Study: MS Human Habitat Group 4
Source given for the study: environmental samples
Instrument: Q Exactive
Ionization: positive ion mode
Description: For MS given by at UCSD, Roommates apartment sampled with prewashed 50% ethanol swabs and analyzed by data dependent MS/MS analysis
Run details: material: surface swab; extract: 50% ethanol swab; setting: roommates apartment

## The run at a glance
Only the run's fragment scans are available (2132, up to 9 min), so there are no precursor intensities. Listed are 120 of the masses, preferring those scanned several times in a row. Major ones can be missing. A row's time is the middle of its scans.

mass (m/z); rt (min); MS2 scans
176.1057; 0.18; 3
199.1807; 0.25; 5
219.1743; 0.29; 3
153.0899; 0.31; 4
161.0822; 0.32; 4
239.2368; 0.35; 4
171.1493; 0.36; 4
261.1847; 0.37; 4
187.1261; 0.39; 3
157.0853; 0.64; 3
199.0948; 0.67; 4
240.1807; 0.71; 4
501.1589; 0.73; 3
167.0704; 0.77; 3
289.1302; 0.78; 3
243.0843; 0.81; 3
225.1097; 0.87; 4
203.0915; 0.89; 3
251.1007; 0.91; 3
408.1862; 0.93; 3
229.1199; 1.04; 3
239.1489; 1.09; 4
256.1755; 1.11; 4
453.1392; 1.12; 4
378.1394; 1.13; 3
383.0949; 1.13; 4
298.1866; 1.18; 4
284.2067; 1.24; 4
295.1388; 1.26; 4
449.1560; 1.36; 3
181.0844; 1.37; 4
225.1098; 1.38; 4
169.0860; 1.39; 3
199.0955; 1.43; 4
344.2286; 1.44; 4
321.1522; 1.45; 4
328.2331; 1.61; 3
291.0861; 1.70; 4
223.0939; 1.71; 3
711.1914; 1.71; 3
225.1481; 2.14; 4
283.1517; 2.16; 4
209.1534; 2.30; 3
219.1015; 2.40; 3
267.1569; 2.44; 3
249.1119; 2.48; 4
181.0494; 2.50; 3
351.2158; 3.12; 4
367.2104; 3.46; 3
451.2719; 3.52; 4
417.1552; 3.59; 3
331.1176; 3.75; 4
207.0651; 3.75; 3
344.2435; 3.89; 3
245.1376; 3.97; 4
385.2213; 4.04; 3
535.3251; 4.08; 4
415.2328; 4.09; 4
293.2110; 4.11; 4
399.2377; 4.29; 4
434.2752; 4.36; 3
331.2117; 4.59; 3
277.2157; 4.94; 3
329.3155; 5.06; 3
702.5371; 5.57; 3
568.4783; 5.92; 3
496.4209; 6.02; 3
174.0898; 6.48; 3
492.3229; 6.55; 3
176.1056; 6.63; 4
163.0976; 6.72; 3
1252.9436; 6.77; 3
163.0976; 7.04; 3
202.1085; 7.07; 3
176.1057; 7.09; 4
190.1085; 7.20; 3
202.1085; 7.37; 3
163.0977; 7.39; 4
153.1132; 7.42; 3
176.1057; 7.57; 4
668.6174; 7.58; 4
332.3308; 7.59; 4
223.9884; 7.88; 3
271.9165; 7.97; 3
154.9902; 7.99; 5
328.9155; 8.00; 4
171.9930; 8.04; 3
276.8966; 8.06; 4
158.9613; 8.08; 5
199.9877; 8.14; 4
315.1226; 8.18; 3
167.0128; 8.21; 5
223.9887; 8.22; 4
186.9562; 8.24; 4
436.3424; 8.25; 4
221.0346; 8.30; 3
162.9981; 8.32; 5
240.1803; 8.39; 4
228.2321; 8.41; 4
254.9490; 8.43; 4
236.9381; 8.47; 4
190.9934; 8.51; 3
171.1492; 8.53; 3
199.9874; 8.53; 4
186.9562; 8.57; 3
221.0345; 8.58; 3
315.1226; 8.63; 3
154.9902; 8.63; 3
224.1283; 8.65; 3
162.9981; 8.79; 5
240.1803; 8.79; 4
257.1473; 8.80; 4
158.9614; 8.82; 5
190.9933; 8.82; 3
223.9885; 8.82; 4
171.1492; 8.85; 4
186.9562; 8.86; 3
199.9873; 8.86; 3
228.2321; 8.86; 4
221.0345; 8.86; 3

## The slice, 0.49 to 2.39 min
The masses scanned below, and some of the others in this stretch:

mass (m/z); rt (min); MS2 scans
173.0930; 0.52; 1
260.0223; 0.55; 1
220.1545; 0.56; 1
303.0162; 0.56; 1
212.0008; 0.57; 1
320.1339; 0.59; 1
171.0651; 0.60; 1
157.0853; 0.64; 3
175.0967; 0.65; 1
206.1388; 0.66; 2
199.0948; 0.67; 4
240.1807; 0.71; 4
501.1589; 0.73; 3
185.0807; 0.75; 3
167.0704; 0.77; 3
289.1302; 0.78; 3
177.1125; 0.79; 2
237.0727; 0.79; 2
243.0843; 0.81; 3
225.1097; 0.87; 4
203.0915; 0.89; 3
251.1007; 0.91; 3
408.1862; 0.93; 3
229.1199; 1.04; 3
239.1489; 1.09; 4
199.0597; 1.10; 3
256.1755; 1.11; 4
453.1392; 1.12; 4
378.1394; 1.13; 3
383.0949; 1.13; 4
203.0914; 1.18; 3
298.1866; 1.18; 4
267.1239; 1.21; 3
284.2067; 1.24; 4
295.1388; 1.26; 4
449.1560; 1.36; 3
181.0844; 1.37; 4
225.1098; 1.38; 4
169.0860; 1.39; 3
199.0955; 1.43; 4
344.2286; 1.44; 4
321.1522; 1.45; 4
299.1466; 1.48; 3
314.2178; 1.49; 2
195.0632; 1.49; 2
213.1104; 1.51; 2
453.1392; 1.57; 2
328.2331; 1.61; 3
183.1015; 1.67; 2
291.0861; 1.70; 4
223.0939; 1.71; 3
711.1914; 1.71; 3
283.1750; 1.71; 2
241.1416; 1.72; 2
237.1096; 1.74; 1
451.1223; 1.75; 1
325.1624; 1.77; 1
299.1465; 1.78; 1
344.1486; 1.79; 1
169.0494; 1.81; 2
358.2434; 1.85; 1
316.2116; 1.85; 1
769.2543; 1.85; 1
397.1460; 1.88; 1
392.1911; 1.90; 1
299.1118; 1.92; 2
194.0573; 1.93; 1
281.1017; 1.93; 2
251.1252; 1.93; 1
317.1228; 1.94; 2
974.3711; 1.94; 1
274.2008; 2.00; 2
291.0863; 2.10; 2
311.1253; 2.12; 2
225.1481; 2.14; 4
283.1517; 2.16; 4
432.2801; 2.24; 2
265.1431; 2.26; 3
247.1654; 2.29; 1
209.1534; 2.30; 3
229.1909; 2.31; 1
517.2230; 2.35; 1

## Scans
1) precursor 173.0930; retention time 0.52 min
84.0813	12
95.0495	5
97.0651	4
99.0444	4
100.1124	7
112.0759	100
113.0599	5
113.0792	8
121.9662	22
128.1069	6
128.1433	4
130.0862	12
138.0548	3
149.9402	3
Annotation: C7H13N2O3+; most likely C7H12N2O3 as [M+H]+. No structure assigned.
Peak formulas, by exact mass: 130.0862 C6H12NO2+ (HNCO lost) | 113.0599 C6H9O2+ (CH4N2O lost) | 112.0759 C6H10NO+ (CH3NO2 lost) | 99.0444 C5H7O2+ (C2H6N2O lost) | 95.0495 C6H7O+ (CH6N2O2 lost) | 84.0813 C5H10N+ (C2H3NO3 lost)

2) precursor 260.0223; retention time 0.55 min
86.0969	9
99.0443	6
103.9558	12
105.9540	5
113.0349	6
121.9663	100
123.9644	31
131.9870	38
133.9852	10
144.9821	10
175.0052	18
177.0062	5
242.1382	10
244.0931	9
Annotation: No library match. No confident formula. Small ions: 99.0443 C5H7O2+.

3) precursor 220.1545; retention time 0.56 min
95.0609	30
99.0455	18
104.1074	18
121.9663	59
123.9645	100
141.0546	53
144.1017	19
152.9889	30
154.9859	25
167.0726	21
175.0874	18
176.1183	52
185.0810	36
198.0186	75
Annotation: Best ion formula, uncertain: C10H22NO4+. This ion alone may not settle the call. Some main peaks are unassigned, so the spectrum may be mixed.

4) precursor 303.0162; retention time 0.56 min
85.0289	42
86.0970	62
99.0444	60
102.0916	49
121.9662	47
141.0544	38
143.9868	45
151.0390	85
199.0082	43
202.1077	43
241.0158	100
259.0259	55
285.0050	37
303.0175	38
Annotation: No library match. No confident formula. Neutral losses: CO2 to 259.0259. Small ions: 102.0916 C5H12NO+, 99.0444 C5H7O2+, 86.0970 C5H12N+, 85.0289 C4H5O2+.

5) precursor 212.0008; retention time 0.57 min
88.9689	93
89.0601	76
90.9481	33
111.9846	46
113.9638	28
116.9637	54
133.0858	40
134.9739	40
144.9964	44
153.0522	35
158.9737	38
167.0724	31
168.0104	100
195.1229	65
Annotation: Probably not a sample metabolite as such: iron adduct ion, FeC7H10NO3+. This scan alone may not settle the call.

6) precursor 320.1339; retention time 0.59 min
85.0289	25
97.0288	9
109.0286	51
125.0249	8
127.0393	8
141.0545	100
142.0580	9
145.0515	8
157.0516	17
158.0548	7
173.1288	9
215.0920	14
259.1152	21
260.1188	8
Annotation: C13H22NO8+; most likely C13H18O8 as [M+NH4]+. No structure assigned. This scan alone may not settle the call.
Peak formulas, by exact mass: 215.0920 C10H15O5+ | 157.0516 C10H7NO+• | 141.0545 C7H9O3+ | 127.0393 C6H7O3+ | 109.0286 C6H5O2+ | 97.0288 C5H5O2+ | 85.0289 C4H5O2+

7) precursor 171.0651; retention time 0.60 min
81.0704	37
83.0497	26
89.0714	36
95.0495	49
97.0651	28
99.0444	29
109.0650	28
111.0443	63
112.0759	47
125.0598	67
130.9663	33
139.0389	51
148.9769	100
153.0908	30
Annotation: C8H11O4+; most likely C8H10O4 as [M+H]+. No structure assigned.
Peak formulas, by exact mass: 139.0389 C7H7O3+ (CH4O lost) | 125.0598 C7H9O2+ (CH2O2 lost) | 111.0443 C6H7O2+ (C2H4O2 lost) | 109.0650 C7H9O+ (CH2O3 lost) | 99.0444 C5H7O2+ (C3H4O2 lost) | 97.0651 C6H9O+ (C2H2O3 lost) | 95.0495 C6H7O+ (C2H4O3 lost) | 83.0497 C5H7O+ (C3H4O3 lost) | 81.0704 C6H9+ (C2H2O4 lost)

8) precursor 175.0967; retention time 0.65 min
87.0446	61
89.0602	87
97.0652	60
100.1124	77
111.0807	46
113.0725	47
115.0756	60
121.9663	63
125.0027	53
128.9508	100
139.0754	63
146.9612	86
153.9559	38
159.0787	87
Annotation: The ion is C8H15O4+. This scan alone may not settle the call. Some main peaks are unassigned, so the spectrum may be mixed.

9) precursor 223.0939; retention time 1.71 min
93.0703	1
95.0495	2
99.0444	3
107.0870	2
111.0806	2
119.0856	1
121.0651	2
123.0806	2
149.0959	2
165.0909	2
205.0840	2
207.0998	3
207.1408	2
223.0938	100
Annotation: C10H16NaO4+; most likely C10H16O4 as [M+Na]+. No structure assigned.
Peak formulas, by exact mass: 223.0938 C10H16NaO4+ precursor | 205.0840 C10H14NaO3+ (H2O lost) | 165.0909 C10H13O2+ | 149.0959 C10H13O+ | 123.0806 C8H11O+ | 121.0651 C8H9O+ | 119.0856 C9H11+ | 111.0806 C7H11O+ | 99.0444 C5H7O2+ | 95.0495 C6H7O+ | 93.0703 C7H9+

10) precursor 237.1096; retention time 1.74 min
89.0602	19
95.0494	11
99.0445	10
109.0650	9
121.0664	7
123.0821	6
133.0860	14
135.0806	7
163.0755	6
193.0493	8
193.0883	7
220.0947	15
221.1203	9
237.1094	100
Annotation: Best ion formula, uncertain: C11H18NaO4+. This scan alone may not settle the call.

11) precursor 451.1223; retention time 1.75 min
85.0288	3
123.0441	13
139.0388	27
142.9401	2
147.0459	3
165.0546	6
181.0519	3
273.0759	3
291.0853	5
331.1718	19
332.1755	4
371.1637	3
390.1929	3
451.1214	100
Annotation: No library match. No confident formula. Small ions: 123.0441 C7H7O2+, 85.0288 C4H5O2+.

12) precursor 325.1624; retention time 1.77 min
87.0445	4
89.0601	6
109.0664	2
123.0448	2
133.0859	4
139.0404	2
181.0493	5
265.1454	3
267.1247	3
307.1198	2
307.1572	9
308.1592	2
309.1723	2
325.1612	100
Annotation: C15H26NaO6+; most likely C15H26O6 as [M+Na]+. No structure assigned.

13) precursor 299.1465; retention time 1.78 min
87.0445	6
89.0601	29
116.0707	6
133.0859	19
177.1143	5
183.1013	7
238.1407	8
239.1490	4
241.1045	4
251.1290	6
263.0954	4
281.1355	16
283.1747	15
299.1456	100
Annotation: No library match. No confident formula. Neutral losses: H2O to 281.1355. Small ions: 116.0707 C5H10NO2+, 89.0601 C4H9O2+, 87.0445 C4H7O2+.

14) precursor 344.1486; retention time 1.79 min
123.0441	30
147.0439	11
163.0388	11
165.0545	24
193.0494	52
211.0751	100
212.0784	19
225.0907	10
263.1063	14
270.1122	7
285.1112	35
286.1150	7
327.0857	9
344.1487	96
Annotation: Probably not a sample metabolite as such: calcium adduct ion, CaC13H26N3O5+.

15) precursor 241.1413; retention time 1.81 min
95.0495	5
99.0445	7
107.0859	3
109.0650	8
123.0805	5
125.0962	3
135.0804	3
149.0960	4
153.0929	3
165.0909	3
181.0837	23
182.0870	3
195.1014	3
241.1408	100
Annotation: Best ion formula, uncertain: C11H22NaO4+.
Peak formulas, by exact mass: 241.1408 C11H22NaO4+ precursor | 181.0837 C8H14NaO3+ (C3H8O lost) | 149.0960 C10H13O+ | 135.0804 C9H11O+ | 123.0805 C8H11O+ | 109.0650 C7H9O+ | 107.0859 C8H11+ | 99.0445 C5H7O2+ | 95.0495 C6H7O+

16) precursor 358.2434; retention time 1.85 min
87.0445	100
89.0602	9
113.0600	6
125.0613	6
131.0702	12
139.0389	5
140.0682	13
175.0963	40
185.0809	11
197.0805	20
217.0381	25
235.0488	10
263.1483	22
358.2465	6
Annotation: Best ion formula, uncertain: C15H36NO8+. This ion alone may not settle the call.
Peak formulas, by exact mass: 358.2465 C15H36NO8+ precursor | 263.1483 C12H23O6+ | 185.0809 C9H13O4+ | 175.0963 C8H15O4+ | 139.0389 C7H7O3+ | 131.0702 C6H11O3+ | 113.0600 C6H9O2+ | 89.0602 C4H9O2+ | 87.0445 C4H7O2+

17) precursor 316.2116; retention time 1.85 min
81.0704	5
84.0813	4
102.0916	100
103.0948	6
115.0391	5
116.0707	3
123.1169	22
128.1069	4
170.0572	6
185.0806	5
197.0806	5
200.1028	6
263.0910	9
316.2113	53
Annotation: C16H30NO5+; most likely C16H29NO5 as [M+H]+. No structure assigned.
Peak formulas, by exact mass: 316.2113 C16H30NO5+ precursor | 185.0806 C9H13O4+ | 123.1169 C9H15+ | 115.0391 C5H7O3+ | 102.0916 C5H12NO+ | 81.0704 C6H9+
Ranked candidates for C16H29NO5 [M+H]+: COC(=O)CCC(=O)OCCN1C(C)(C)CC(O)CC1(C)C: 0.11 | CC1(C)CC(OC(=O)CCCC(=O)O)CC(C)(C)N1CCO (in silico): 0.03 | COC(=O)CCC(=O)OC1CC(C)(C)N(CCO)C(C)(C)C1 (in silico): 0.03 | something else: 0.83

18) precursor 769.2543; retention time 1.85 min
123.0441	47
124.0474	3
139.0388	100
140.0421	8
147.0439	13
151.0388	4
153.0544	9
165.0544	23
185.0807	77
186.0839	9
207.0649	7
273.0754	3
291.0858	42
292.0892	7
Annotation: Best ion formula, uncertain: C35H45O19+.
Peak formulas, by exact mass: 291.0858 C15H15O6+ | 207.0649 C11H11O4+ | 185.0807 C9H13O4+ | 165.0544 C9H9O3+ | 153.0544 C8H9O3+ | 151.0388 C8H7O3+ | 147.0439 C9H7O2+ | 139.0388 C7H7O3+ | 123.0441 C7H7O2+

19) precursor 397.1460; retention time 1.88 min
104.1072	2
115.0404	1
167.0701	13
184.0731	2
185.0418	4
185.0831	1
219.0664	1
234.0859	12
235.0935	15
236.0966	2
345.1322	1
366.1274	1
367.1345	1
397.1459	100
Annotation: C17H26NaO9+; most likely C17H26O9 as [M+Na]+. No structure assigned.
Peak formulas, by exact mass: 397.1459 C17H26NaO9+ precursor | 235.0935 C11H16NaO4+ | 234.0859 C11H15NaO4+• | 185.0418 C6H10NaO5+ | 167.0701 C9H11O3+
Ranked candidates for C17H26O9 [M+Na]+: Dihydrosyringin, COc1cc(CCCO)cc(OC)c1OC1OC(CO)C(O)C(O)C1O: 0.25 | something else: 0.75

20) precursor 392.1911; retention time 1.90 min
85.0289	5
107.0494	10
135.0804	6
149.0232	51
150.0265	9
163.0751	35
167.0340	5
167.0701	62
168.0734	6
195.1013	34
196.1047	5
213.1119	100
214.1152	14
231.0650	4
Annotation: Appears at about the same time as scan 19, and together they fit one molecule, C17H26O9, as [M+Na]+ there and [M+NH4]+ here. Tentatively Dihydrosyringin, COc1cc(CCCO)cc(OC)c1OC1OC(CO)C(O)C(O)C1O or a related isomer (C17H26O9, [M+NH4]+). Likely class: Organooxygen compounds.
Peak formulas, by exact mass: 213.1119 C11H17O4+ | 195.1013 C11H15O3+ | 167.0701 C9H11O3+ | 167.0340 C8H7O4+ | 163.0751 C10H11O2+ | 149.0232 C8H5O3+ | 135.0804 C9H11O+ | 107.0494 C7H7O+ | 85.0289 C4H5O2+

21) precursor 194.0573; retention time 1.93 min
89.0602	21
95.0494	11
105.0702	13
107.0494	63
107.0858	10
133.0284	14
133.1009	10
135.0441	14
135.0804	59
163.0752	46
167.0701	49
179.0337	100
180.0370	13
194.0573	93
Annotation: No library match. No confident formula. Small ions: 95.0494 C6H7O+, 89.0602 C4H9O2+.

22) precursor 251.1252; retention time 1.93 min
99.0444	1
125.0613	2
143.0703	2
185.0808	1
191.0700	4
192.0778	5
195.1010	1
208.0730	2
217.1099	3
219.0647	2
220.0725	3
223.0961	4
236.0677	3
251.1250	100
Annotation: C12H20NaO4+; most likely C12H20O4 as [M+Na]+. No structure assigned.

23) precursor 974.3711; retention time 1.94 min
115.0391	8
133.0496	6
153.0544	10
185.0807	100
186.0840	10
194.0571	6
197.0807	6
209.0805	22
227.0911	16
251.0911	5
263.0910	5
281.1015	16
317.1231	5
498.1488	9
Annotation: Best ion formula, uncertain: C40H64NO26+.
Peak formulas, by exact mass: 498.1488 C36H20NO2+ | 317.1231 C14H21O8+ | 281.1015 C14H17O6+ | 263.0910 C14H15O5+ | 251.0911 C13H15O5+ | 227.0911 C11H15O5+ | 209.0805 C11H13O4+ | 197.0807 C10H13O4+ | 185.0807 C9H13O4+ | 153.0544 C8H9O3+ | 133.0496 C5H9O4+ | 115.0391 C5H7O3+

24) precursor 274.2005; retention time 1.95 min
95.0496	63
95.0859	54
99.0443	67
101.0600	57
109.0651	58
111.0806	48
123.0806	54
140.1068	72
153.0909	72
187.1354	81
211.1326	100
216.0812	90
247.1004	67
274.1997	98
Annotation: Best ion formula, uncertain: C14H28NO4+. This scan alone may not settle the call.

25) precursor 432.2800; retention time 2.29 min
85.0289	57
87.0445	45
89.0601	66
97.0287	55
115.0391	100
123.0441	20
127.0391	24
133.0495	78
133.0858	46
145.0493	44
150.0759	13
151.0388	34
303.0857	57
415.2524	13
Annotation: Tentatively Nonaethylene glycol, OCCOCCOCCOCCOCCOCCOCCOCCOCCO (C18H38O10, [M+NH4]+). Likely class: Organooxygen compounds.
Peak formulas, by exact mass: 415.2524 C18H39O10+ (NH3 lost) | 151.0388 C8H7O3+ | 150.0759 C5H12NO4+ | 145.0493 C6H9O4+ | 133.0495 C5H9O4+ | 127.0391 C6H7O3+ | 123.0441 C7H7O2+ | 115.0391 C5H7O3+ | 97.0287 C5H5O2+ | 89.0601 C4H9O2+ | 87.0445 C4H7O2+ | 85.0289 C4H5O2+
Ranked candidates for C18H38O10 [M+NH4]+: Nonaethylene glycol, OCCOCCOCCOCCOCCOCCOCCOCCOCCO: 0.68 | something else: 0.32

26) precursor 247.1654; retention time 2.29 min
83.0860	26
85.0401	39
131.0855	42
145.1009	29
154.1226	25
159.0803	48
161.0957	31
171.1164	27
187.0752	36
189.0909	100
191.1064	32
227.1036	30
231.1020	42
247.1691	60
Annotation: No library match. No confident formula. Small ions: 154.1226 C9H16NO+, 85.0401 C3H5N2O+, 83.0860 C6H11+.

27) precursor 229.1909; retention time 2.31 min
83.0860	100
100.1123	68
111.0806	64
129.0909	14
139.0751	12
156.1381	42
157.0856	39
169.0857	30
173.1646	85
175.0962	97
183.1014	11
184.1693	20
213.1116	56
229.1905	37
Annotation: Tentatively N-[6-(propanoylamino)hexyl]propanamide, CCC(=O)NCCCCCCNC(=O)CC or a related isomer (C12H24N2O2, [M+H]+). Likely class: Carboxylic acids and derivatives.
Peak formulas, by exact mass: 229.1905 C12H25N2O2+ precursor | 184.1693 C11H22NO+ (CH3NO lost) | 173.1646 C9H21N2O+ (C3H4O lost) | 156.1381 C9H18NO+ (C3H7NO lost) | 129.0909 C7H13O2+ | 111.0806 C7H11O+ | 100.1123 C6H14N+ | 83.0860 C6H11+
Ranked candidates for C12H24N2O2 [M+H]+: N-[6-(propanoylamino)hexyl]propanamide, CCC(=O)NCCCCCCNC(=O)CC: 0.35 | something else: 0.65

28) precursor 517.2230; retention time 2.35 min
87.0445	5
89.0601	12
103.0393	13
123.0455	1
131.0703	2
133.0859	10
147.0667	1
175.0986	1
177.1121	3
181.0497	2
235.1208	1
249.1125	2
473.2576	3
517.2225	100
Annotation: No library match. No confident formula. Small ions: 147.0667 C7H7N4+, 131.0703 C6H11O3+, 103.0393 C4H7O3+, 89.0601 C4H9O2+, 87.0445 C4H7O2+.

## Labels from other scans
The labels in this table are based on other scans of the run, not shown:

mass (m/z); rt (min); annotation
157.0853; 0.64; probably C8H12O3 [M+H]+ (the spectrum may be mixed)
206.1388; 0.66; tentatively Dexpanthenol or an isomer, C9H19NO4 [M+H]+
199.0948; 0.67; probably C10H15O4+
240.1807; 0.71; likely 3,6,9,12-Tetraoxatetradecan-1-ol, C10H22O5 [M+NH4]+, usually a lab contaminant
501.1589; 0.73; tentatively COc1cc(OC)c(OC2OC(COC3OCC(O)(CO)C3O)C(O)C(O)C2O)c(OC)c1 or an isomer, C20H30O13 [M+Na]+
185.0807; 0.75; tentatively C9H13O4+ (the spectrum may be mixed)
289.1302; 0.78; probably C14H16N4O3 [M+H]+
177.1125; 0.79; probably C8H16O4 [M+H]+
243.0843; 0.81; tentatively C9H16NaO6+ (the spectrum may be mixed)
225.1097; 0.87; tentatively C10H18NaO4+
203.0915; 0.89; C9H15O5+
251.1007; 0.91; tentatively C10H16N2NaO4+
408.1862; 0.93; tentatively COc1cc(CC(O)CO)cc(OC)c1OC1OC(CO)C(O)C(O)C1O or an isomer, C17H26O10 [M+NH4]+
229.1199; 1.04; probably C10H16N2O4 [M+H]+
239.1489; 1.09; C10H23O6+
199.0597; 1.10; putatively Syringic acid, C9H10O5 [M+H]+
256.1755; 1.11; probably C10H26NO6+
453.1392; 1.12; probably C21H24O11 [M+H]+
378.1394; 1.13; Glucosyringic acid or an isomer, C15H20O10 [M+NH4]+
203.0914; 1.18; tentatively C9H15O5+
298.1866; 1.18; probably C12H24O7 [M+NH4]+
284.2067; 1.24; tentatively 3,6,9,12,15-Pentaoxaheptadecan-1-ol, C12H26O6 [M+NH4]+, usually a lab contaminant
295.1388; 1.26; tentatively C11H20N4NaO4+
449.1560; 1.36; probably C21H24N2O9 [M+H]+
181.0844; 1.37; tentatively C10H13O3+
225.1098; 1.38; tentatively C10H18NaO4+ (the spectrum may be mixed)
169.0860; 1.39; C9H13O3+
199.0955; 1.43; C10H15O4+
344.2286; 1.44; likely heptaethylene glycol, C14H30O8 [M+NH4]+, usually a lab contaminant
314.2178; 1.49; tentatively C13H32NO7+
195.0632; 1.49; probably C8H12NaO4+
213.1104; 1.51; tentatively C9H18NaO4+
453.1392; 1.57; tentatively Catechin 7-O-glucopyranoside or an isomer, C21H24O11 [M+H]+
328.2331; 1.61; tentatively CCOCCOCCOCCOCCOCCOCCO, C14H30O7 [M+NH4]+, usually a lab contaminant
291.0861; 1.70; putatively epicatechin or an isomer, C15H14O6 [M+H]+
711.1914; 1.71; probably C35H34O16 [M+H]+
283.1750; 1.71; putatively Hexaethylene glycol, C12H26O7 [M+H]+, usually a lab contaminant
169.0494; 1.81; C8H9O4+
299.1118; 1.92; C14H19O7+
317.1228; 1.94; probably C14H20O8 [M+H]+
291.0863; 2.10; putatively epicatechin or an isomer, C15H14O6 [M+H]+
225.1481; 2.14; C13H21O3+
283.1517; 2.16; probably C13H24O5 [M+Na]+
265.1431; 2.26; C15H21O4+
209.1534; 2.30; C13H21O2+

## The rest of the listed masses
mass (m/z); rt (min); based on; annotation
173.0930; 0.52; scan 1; probably C7H12N2O3 [M+H]+
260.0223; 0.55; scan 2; unknown
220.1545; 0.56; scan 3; tentatively C10H22NO4+ (the spectrum may be mixed)
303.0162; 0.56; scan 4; unknown
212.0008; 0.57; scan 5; probably an iron adduct ion
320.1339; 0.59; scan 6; probably C13H18O8 [M+NH4]+
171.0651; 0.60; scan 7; probably C8H10O4 [M+H]+
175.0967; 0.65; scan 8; probably C8H15O4+ (the spectrum may be mixed)
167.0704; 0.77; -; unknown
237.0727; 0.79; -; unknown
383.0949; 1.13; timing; probably [M+Na]+ of the molecule that gives 378.1394 (Glucosyringic acid or an isomer)
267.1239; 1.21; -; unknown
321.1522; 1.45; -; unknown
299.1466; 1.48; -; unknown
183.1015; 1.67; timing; probably [M+H-H2O]+ of the molecule that gives 223.0939 (C10H16O4)
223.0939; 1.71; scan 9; probably C10H16O4 [M+Na]+
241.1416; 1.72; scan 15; tentatively C11H22NaO4+
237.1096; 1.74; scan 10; tentatively C11H18NaO4+
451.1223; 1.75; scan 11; unknown
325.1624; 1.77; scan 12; probably C15H26O6 [M+Na]+
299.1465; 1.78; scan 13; unknown
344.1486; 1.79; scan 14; probably a calcium adduct ion
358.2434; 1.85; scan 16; tentatively C15H36NO8+
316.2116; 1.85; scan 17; probably C16H29NO5 [M+H]+
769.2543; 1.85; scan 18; tentatively C35H45O19+
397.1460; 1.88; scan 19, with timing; probably [M+Na]+ of the molecule that gives 392.1911 (tentatively Dihydrosyringin or an isomer)
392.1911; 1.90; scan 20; tentatively Dihydrosyringin or an isomer, C17H26O9 [M+NH4]+
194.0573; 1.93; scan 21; unknown
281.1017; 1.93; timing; probably [M+H-2H2O]+ of the molecule that gives 317.1228 (C14H20O8)
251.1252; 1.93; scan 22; probably C12H20O4 [M+Na]+
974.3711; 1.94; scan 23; tentatively C40H64NO26+
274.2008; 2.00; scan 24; tentatively C14H28NO4+
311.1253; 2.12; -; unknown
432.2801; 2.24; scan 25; tentatively Nonaethylene glycol, C18H38O10 [M+NH4]+, usually a lab contaminant
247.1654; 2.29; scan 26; unknown
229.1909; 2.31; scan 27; tentatively N-[6-(propanoylamino)hexyl]propanamide or an isomer, C12H24N2O2 [M+H]+
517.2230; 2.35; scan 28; unknown

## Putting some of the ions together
- At 1.13 min, 2 masses probably come from one molecule, Glucosyringic acid or an isomer (C15H20O10): 378.1394 [M+NH4]+ and 383.0949 [M+Na]+.
- At 1.71 min, 2 masses probably come from one molecule, C10H16O4: 223.0939 [M+Na]+ and 183.1015 [M+H-H2O]+.
- At 1.90 min, 2 masses probably come from one molecule, tentatively Dihydrosyringin or an isomer (C17H26O9): 392.1911 [M+NH4]+ and 397.1460 [M+Na]+.
- At 1.94 min, 2 masses probably come from one molecule, C14H20O8: 317.1228 [M+H]+ and 281.1017 [M+H-2H2O]+.